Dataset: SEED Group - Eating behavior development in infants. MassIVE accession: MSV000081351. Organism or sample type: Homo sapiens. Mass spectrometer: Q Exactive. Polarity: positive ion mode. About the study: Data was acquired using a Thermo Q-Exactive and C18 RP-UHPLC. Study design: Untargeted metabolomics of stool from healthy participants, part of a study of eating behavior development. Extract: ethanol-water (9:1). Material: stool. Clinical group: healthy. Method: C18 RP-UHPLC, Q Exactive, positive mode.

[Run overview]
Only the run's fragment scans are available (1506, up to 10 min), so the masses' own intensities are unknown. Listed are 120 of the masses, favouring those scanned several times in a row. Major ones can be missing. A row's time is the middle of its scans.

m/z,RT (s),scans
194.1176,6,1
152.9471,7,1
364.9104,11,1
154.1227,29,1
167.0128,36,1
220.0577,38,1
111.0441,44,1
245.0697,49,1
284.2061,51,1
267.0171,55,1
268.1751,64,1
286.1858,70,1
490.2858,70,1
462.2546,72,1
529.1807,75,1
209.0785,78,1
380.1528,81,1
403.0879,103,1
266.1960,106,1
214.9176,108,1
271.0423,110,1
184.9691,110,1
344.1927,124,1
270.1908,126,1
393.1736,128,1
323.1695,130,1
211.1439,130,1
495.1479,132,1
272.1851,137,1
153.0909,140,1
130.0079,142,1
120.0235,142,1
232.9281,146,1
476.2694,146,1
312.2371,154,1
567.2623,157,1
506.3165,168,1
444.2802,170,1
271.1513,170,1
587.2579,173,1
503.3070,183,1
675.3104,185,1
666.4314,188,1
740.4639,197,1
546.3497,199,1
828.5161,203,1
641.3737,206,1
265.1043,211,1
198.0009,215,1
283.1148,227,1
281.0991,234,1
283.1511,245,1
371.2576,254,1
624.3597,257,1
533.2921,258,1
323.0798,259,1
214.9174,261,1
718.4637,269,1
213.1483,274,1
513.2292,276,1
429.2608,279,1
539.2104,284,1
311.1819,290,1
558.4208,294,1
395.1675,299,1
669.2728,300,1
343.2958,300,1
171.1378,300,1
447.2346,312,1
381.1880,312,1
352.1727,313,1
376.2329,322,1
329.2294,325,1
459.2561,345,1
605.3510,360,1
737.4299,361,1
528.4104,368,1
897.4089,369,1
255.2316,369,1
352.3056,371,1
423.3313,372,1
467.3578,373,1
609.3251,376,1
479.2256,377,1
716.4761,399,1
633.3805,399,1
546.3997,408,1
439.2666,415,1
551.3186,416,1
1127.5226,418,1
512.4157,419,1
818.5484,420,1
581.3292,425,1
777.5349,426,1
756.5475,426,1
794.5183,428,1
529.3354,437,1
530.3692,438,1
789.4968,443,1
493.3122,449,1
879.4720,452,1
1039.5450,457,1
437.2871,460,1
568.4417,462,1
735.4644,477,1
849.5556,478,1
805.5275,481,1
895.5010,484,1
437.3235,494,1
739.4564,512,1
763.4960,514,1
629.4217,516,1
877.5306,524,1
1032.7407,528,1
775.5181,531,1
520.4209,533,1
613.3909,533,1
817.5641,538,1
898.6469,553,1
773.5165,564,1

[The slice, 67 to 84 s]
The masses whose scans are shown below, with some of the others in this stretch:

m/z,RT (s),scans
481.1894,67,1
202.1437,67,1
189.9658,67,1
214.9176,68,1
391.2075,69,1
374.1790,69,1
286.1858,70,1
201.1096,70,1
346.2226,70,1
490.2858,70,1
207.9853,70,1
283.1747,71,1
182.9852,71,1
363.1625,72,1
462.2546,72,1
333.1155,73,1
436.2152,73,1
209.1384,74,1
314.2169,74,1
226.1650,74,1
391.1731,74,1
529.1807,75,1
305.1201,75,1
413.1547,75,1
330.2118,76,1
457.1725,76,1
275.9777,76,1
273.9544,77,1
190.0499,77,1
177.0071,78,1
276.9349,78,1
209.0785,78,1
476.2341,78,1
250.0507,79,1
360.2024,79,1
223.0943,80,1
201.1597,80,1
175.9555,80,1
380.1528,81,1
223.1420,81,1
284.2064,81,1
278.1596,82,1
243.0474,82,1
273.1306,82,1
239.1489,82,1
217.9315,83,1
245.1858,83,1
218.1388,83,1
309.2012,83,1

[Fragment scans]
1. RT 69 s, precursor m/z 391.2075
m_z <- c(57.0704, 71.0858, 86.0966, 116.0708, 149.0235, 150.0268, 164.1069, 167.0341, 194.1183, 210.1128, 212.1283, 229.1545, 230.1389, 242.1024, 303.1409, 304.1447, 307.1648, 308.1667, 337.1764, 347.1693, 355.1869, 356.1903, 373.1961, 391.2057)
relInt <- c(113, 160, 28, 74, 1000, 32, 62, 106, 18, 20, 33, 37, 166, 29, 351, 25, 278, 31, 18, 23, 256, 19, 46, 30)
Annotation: Best ion formula, uncertain: C17H31N2O8+.
Annotated peaks:
  391.2057 = C17H31N2O8+ (precursor)
  373.1961 = C17H29N2O7+ (loss of H2O)
  355.1869 = C17H27N2O6+ (loss of 2 H2O)
  307.1648 = C16H23N2O4+
  230.1389 = C11H20NO4+
  167.0341 = C8H7O4+
  164.1069 = C10H14NO+
  149.0235 = C8H5O3+
  116.0708 = C5H10NO2+
  71.0858 = C5H11+
  57.0704 = C4H9+

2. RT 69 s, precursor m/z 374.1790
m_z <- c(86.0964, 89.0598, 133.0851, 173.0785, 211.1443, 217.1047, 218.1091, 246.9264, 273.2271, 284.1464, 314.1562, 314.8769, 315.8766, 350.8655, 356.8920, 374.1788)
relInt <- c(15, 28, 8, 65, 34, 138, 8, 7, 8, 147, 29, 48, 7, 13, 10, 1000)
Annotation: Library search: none. No formula scored well. By mass alone: 89.0598 C4H9O2+, 86.0964 C5H12N+. Often a marker: 89.0598 (polyethylene glycol unit); isomers are possible.

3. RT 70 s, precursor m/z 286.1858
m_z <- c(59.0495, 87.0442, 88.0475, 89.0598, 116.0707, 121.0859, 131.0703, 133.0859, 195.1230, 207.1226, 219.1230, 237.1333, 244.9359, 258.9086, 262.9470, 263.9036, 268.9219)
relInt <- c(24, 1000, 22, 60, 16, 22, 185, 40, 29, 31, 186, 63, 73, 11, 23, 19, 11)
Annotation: Best ion formula, uncertain: C11H28NO7+.
Annotated peaks:
  237.1333 = C10H21O6+
  219.1230 = C10H19O5+
  131.0703 = C6H11O3+
  89.0598 = C4H9O2+
  87.0442 = C4H7O2+
Candidates for C11H24O7 [M+NH4]+, with the chance of each:
  COC(O)COCCOCCOCCOCCO 47%
  not listed 53%

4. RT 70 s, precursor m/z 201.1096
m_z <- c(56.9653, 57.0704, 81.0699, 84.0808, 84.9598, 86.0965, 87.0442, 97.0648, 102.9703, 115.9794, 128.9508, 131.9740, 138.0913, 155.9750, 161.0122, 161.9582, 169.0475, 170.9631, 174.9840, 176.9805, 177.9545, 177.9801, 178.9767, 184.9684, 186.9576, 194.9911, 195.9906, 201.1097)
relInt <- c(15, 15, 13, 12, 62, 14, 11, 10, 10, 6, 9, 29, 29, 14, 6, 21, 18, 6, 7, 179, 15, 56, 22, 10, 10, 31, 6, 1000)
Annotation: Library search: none. No formula scored well. By mass alone: 84.0808 C5H10N+, 57.0704 C4H9+.

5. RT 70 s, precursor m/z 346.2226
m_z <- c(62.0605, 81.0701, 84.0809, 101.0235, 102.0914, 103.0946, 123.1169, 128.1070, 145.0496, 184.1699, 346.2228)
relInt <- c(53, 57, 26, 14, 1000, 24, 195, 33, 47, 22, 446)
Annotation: The ion is C17H32NO6+.
Annotated peaks:
  346.2228 = C17H32NO6+ (precursor)
  145.0496 = C6H9O4+
  123.1169 = C9H15+
  102.0914 = C5H12NO+
  81.0701 = C6H9+
  62.0605 = C2H8NO+

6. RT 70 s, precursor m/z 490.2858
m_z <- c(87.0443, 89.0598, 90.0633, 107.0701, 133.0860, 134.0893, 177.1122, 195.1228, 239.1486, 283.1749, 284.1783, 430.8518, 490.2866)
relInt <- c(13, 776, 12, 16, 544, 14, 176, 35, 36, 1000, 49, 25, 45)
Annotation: Best ion formula, uncertain: C20H44NO12+. This ion alone may not settle the call.
Annotated peaks:
  490.2866 = C20H44NO12+ (precursor)
  283.1749 = C12H27O7+
  177.1122 = C8H17O4+
  89.0598 = C4H9O2+

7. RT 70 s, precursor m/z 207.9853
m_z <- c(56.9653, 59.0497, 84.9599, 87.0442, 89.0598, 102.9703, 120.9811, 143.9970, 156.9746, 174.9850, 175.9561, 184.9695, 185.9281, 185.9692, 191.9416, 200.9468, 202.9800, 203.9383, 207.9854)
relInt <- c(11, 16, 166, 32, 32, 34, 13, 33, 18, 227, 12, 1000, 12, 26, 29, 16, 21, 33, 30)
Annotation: Likely inorganic or metal-containing ion.

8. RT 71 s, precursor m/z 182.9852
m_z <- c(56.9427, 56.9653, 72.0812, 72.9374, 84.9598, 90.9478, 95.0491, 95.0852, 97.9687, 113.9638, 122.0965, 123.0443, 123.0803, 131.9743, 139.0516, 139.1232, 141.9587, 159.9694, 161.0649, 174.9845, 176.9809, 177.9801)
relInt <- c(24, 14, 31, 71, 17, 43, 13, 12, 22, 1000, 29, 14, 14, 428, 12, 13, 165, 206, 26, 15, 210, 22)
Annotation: Likely inorganic or metal-containing ion.

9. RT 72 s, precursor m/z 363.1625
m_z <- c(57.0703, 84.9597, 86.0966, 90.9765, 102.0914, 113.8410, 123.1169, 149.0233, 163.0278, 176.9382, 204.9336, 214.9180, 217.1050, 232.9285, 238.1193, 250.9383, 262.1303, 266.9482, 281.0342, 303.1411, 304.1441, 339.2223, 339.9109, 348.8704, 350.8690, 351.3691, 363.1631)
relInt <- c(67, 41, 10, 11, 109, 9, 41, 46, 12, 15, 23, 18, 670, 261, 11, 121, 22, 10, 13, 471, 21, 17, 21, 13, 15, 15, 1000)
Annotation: Ion C14H28NaO9+, likely [M+Na]+ of C14H28O9; structure open.
Annotated peaks:
  363.1631 = C14H28NaO9+ (precursor)
  303.1411 = C12H24NaO7+ (loss of C2H4O2)
  217.1050 = C8H18NaO5+
  149.0233 = C8H5O3+
  123.1169 = C9H15+
  57.0703 = C4H9+
Candidates for C14H28O9 [M+Na]+, with the chance of each:
  CC1OC(OCCOCCOCCOCCO)C(O)C(O)C1O (in silico) 14%
  not listed 86%

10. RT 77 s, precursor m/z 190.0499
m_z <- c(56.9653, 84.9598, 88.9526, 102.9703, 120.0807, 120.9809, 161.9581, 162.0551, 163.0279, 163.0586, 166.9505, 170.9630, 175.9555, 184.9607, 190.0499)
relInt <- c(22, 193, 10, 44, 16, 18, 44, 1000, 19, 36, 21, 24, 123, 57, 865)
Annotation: [M+H]+ of C10H7NO3, probably Kynurenic acid, O=C(O)c1cc(=O)c2ccccc2[nH]1. Class: Quinolines and derivatives.
Annotated peaks:
  190.0499 = C10H8NO3+ (precursor)
  162.0551 = C9H8NO2+ (loss of CO)
Candidates for C10H7NO3 [M+H]+, with the chance of each:
  Kynurenic acid, O=C(O)c1cc(=O)c2ccccc2[nH]1 72%
  8-hydroxy-2-quinolinecarboxylic acid, O=C(O)c1ccc2cccc(O)c2n1 4%
  not listed 24%

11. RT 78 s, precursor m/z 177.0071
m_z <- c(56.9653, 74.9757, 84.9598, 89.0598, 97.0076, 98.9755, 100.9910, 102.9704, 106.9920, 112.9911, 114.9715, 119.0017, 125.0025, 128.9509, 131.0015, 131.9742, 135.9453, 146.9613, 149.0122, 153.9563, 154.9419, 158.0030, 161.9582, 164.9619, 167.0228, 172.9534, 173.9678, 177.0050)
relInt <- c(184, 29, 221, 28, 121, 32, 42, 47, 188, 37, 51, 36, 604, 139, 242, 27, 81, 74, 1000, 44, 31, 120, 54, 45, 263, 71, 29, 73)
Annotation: Likely calcium adduct ion: CaC4H9O5+.

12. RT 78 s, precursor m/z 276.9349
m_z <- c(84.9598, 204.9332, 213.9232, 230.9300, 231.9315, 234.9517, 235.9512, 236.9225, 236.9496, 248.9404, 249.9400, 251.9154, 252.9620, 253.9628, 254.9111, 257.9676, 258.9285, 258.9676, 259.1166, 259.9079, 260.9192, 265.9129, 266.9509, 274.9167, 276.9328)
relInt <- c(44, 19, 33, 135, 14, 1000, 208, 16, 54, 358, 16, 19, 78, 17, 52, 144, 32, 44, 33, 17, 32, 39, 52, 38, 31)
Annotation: Likely inorganic or metal-containing ion.

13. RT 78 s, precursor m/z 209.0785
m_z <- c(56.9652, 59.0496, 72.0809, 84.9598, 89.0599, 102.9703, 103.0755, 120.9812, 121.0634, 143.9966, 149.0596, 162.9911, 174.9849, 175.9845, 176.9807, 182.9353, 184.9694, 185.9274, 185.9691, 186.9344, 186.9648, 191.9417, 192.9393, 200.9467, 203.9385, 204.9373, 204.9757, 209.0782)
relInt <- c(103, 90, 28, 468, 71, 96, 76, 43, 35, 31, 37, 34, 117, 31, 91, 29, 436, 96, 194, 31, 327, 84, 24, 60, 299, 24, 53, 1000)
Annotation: Best ion formula, uncertain: C9H14NaO4+. This ion alone may not settle the call. Some main peaks are unassigned, so the spectrum may be mixed.

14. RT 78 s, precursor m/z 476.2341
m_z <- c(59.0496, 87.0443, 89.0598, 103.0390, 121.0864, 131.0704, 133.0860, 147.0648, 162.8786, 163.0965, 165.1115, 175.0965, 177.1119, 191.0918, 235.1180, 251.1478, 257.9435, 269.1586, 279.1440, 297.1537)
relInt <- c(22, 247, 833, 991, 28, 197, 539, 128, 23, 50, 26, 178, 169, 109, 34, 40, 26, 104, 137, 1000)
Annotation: Best ion formula, uncertain: C18H38NO13+.
Annotated peaks:
  297.1537 = C12H25O8+
  279.1440 = C12H23O7+
  269.1586 = C11H25O7+
  191.0918 = C8H15O5+
  177.1119 = C8H17O4+
  175.0965 = C8H15O4+
  163.0965 = C7H15O4+
  147.0648 = C6H11O4+
  131.0704 = C6H11O3+
  103.0390 = C4H7O3+
  89.0598 = C4H9O2+
  87.0443 = C4H7O2+
Candidates for C18H34O13 [M+NH4]+, with the chance of each:
  O=C(O)COCCOCCOCCOCCOCCOC1OC(CO)C(O)C(O)C1O (in silico) 12%
  not listed 88%

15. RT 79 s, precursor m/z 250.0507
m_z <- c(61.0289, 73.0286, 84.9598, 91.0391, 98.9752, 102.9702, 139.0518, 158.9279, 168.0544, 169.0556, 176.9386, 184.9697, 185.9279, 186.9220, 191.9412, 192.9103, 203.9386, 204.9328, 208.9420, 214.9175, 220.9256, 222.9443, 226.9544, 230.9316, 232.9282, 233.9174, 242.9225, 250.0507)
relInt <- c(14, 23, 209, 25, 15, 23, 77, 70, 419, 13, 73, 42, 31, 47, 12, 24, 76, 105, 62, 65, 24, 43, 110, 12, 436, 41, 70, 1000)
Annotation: Likely inorganic or metal-containing ion.

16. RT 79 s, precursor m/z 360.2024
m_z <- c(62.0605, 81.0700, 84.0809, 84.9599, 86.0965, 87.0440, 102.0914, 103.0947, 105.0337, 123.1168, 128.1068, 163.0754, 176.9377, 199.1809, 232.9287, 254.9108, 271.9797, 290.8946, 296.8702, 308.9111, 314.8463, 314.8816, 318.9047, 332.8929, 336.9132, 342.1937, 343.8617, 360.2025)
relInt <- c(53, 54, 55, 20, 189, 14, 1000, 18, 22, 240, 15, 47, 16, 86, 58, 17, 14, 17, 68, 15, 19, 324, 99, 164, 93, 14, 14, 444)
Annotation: Best ion formula, uncertain: C17H30NO7+. A better scan would help confirm this.
Annotated peaks:
  360.2025 = C17H30NO7+ (precursor)
  163.0754 = C10H11O2+
  123.1168 = C9H15+
  102.0914 = C5H12NO+
  86.0965 = C5H12N+
  84.0809 = C5H10N+
  81.0700 = C6H9+
  62.0605 = C2H8NO+

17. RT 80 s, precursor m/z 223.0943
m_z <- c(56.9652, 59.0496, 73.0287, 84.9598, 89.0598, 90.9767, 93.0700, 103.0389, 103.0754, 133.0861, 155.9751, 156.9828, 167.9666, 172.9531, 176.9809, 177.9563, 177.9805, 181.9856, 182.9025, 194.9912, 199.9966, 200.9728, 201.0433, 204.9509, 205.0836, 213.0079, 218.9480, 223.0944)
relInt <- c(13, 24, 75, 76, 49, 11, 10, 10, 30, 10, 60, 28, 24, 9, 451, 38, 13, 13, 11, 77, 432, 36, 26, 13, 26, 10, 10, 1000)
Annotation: Best ion formula, uncertain: C10H16NaO4+.

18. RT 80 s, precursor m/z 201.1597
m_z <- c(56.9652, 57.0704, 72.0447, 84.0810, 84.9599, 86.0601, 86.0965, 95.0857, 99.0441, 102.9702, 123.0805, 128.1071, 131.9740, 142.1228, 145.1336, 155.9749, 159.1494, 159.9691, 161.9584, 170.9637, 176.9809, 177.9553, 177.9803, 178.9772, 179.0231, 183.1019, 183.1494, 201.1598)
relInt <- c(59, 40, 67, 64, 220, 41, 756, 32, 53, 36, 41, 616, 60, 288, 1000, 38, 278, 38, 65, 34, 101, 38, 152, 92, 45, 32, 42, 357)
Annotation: Level 3: C10H20N2O2 | [M+H]+ | CCC(=O)NCCCCCNC(C)=O or isomer.
Annotated peaks:
  201.1598 = C10H21N2O2+ (precursor)
  183.1494 = C10H19N2O+ (loss of H2O)
  159.1494 = C8H19N2O+ (loss of C2H2O)
  145.1336 = C7H17N2O+ (loss of C3H4O)
  142.1228 = C8H16NO+ (loss of C2H5NO)
  128.1071 = C7H14NO+ (loss of C3H7NO)
  86.0965 = C5H12N+
  86.0601 = C4H8NO+
  84.0810 = C5H10N+
  72.0447 = C3H6NO+

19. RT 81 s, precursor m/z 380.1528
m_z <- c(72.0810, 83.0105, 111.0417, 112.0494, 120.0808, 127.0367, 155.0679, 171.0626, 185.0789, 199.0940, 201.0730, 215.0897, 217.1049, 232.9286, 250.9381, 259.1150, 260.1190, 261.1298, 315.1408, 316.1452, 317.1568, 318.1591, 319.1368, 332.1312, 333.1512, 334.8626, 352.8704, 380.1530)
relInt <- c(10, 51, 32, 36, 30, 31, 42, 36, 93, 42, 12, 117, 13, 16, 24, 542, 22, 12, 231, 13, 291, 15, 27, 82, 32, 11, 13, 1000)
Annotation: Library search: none. Ranked ion formulas (unconfirmed): C13H27NNaO10+ 0.21. By mass alone: 120.0808 C8H10N+.

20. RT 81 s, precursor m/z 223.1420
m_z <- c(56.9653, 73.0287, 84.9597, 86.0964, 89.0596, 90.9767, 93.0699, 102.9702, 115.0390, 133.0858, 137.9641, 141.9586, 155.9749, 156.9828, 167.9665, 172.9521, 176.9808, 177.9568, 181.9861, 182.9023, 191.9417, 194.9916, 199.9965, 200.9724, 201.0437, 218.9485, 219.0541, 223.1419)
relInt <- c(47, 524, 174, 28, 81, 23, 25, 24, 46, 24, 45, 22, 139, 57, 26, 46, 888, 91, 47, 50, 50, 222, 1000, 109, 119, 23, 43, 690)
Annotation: Elutes with scan 18, and together they fit one molecule, C10H20N2O2, as [M+H]+ there and [M+Na]+ here. The ion is then C10H20N2NaO2+.

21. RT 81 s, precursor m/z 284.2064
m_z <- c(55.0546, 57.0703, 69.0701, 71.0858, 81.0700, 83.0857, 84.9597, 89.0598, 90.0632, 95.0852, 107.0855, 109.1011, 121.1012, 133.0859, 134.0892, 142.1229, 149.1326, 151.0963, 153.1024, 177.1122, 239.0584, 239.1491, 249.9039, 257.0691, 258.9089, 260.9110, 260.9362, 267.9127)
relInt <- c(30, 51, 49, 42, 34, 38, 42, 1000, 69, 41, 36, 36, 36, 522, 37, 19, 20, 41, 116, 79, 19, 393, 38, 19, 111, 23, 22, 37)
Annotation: [M+NH4]+ of C12H26O6; best candidate, uncertain: 3,6,9,12,15-Pentaoxaheptadecan-1-ol, CCOCCOCCOCCOCCOCCO. Class: Organooxygen compounds.
Annotated peaks:
  239.1491 = C10H23O6+ (loss of C2H7N)
  151.0963 = C6H15O4+
  95.0852 = C7H11+
  89.0598 = C4H9O2+
  71.0858 = C5H11+
  69.0701 = C5H9+
  57.0703 = C4H9+
Candidates for C12H26O6 [M+NH4]+, with the chance of each:
  3,6,9,12,15-Pentaoxaheptadecan-1-ol, CCOCCOCCOCCOCCOCCO 52%
  not listed 48%

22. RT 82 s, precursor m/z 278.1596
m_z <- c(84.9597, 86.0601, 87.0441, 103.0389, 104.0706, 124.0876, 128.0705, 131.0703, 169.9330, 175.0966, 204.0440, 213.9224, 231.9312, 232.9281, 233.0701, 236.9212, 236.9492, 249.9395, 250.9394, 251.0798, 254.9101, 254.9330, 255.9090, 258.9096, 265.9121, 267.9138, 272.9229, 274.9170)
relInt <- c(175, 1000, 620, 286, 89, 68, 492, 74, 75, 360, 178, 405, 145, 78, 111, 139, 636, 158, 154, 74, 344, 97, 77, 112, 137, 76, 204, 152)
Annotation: Best ion formula, uncertain: C12H24NO6+. Some main peaks are unassigned, so the spectrum may be mixed.

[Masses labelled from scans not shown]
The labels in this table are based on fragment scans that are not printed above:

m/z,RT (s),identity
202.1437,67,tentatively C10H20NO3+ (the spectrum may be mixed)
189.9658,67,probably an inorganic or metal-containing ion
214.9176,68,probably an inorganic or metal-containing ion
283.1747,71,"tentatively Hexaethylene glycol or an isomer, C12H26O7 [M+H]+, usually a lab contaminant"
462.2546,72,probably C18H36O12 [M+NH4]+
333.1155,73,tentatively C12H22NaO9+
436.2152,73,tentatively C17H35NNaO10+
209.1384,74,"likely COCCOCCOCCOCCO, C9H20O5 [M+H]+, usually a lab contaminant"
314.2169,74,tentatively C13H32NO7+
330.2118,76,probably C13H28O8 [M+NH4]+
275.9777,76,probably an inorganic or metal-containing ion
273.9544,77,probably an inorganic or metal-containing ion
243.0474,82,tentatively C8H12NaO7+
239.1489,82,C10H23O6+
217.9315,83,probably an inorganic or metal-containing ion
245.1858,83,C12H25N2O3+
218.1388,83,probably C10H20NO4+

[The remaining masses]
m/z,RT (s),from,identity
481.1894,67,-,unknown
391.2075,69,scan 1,tentatively C17H31N2O8+
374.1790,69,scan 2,unknown
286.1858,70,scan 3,tentatively C11H28NO7+
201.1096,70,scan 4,unknown
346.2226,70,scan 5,C17H32NO6+
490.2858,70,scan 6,tentatively C20H44NO12+
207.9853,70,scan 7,probably an inorganic or metal-containing ion
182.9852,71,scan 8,probably an inorganic or metal-containing ion
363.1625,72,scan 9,probably C14H28O9 [M+Na]+
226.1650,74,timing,"probably [M+NH4]+ of the molecule that gives 209.1384 (likely COCCOCCOCCOCCO), usually a lab contaminant"
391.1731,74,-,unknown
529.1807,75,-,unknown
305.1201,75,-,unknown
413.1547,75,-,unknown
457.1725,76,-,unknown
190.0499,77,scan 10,"likely Kynurenic acid, C10H7NO3 [M+H]+"
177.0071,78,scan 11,probably a calcium adduct ion
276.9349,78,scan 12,probably an inorganic or metal-containing ion
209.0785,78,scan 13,tentatively C9H14NaO4+ (the spectrum may be mixed)
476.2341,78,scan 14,tentatively C18H38NO13+
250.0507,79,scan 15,probably an inorganic or metal-containing ion
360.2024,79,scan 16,tentatively C17H30NO7+
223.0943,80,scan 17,tentatively C10H16NaO4+
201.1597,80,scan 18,"tentatively CCC(=O)NCCCCCNC(C)=O or an isomer, C10H20N2O2 [M+H]+"
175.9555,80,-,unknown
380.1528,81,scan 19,unknown
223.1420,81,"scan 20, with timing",probably [M+Na]+ of the molecule that gives 201.1597 (tentatively CCC(=O)NCCCCCNC(C)=O or an isomer)
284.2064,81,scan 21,"tentatively 3,6,9,12,15-Pentaoxaheptadecan-1-ol, C12H26O6 [M+NH4]+, usually a lab contaminant"
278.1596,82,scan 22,tentatively C12H24NO6+ (the spectrum may be mixed)
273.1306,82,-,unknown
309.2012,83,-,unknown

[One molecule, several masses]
- At 74 s, 2 masses probably come from one molecule, likely COCCOCCOCCOCCO (C9H20O5), usually a lab contaminant: 209.1384 [M+H]+ and 226.1650 [M+NH4]+.
- At 80 s, 2 masses probably come from one molecule, tentatively CCC(=O)NCCCCCNC(C)=O or an isomer (C10H20N2O2): 201.1597 [M+H]+ and 223.1420 [M+Na]+.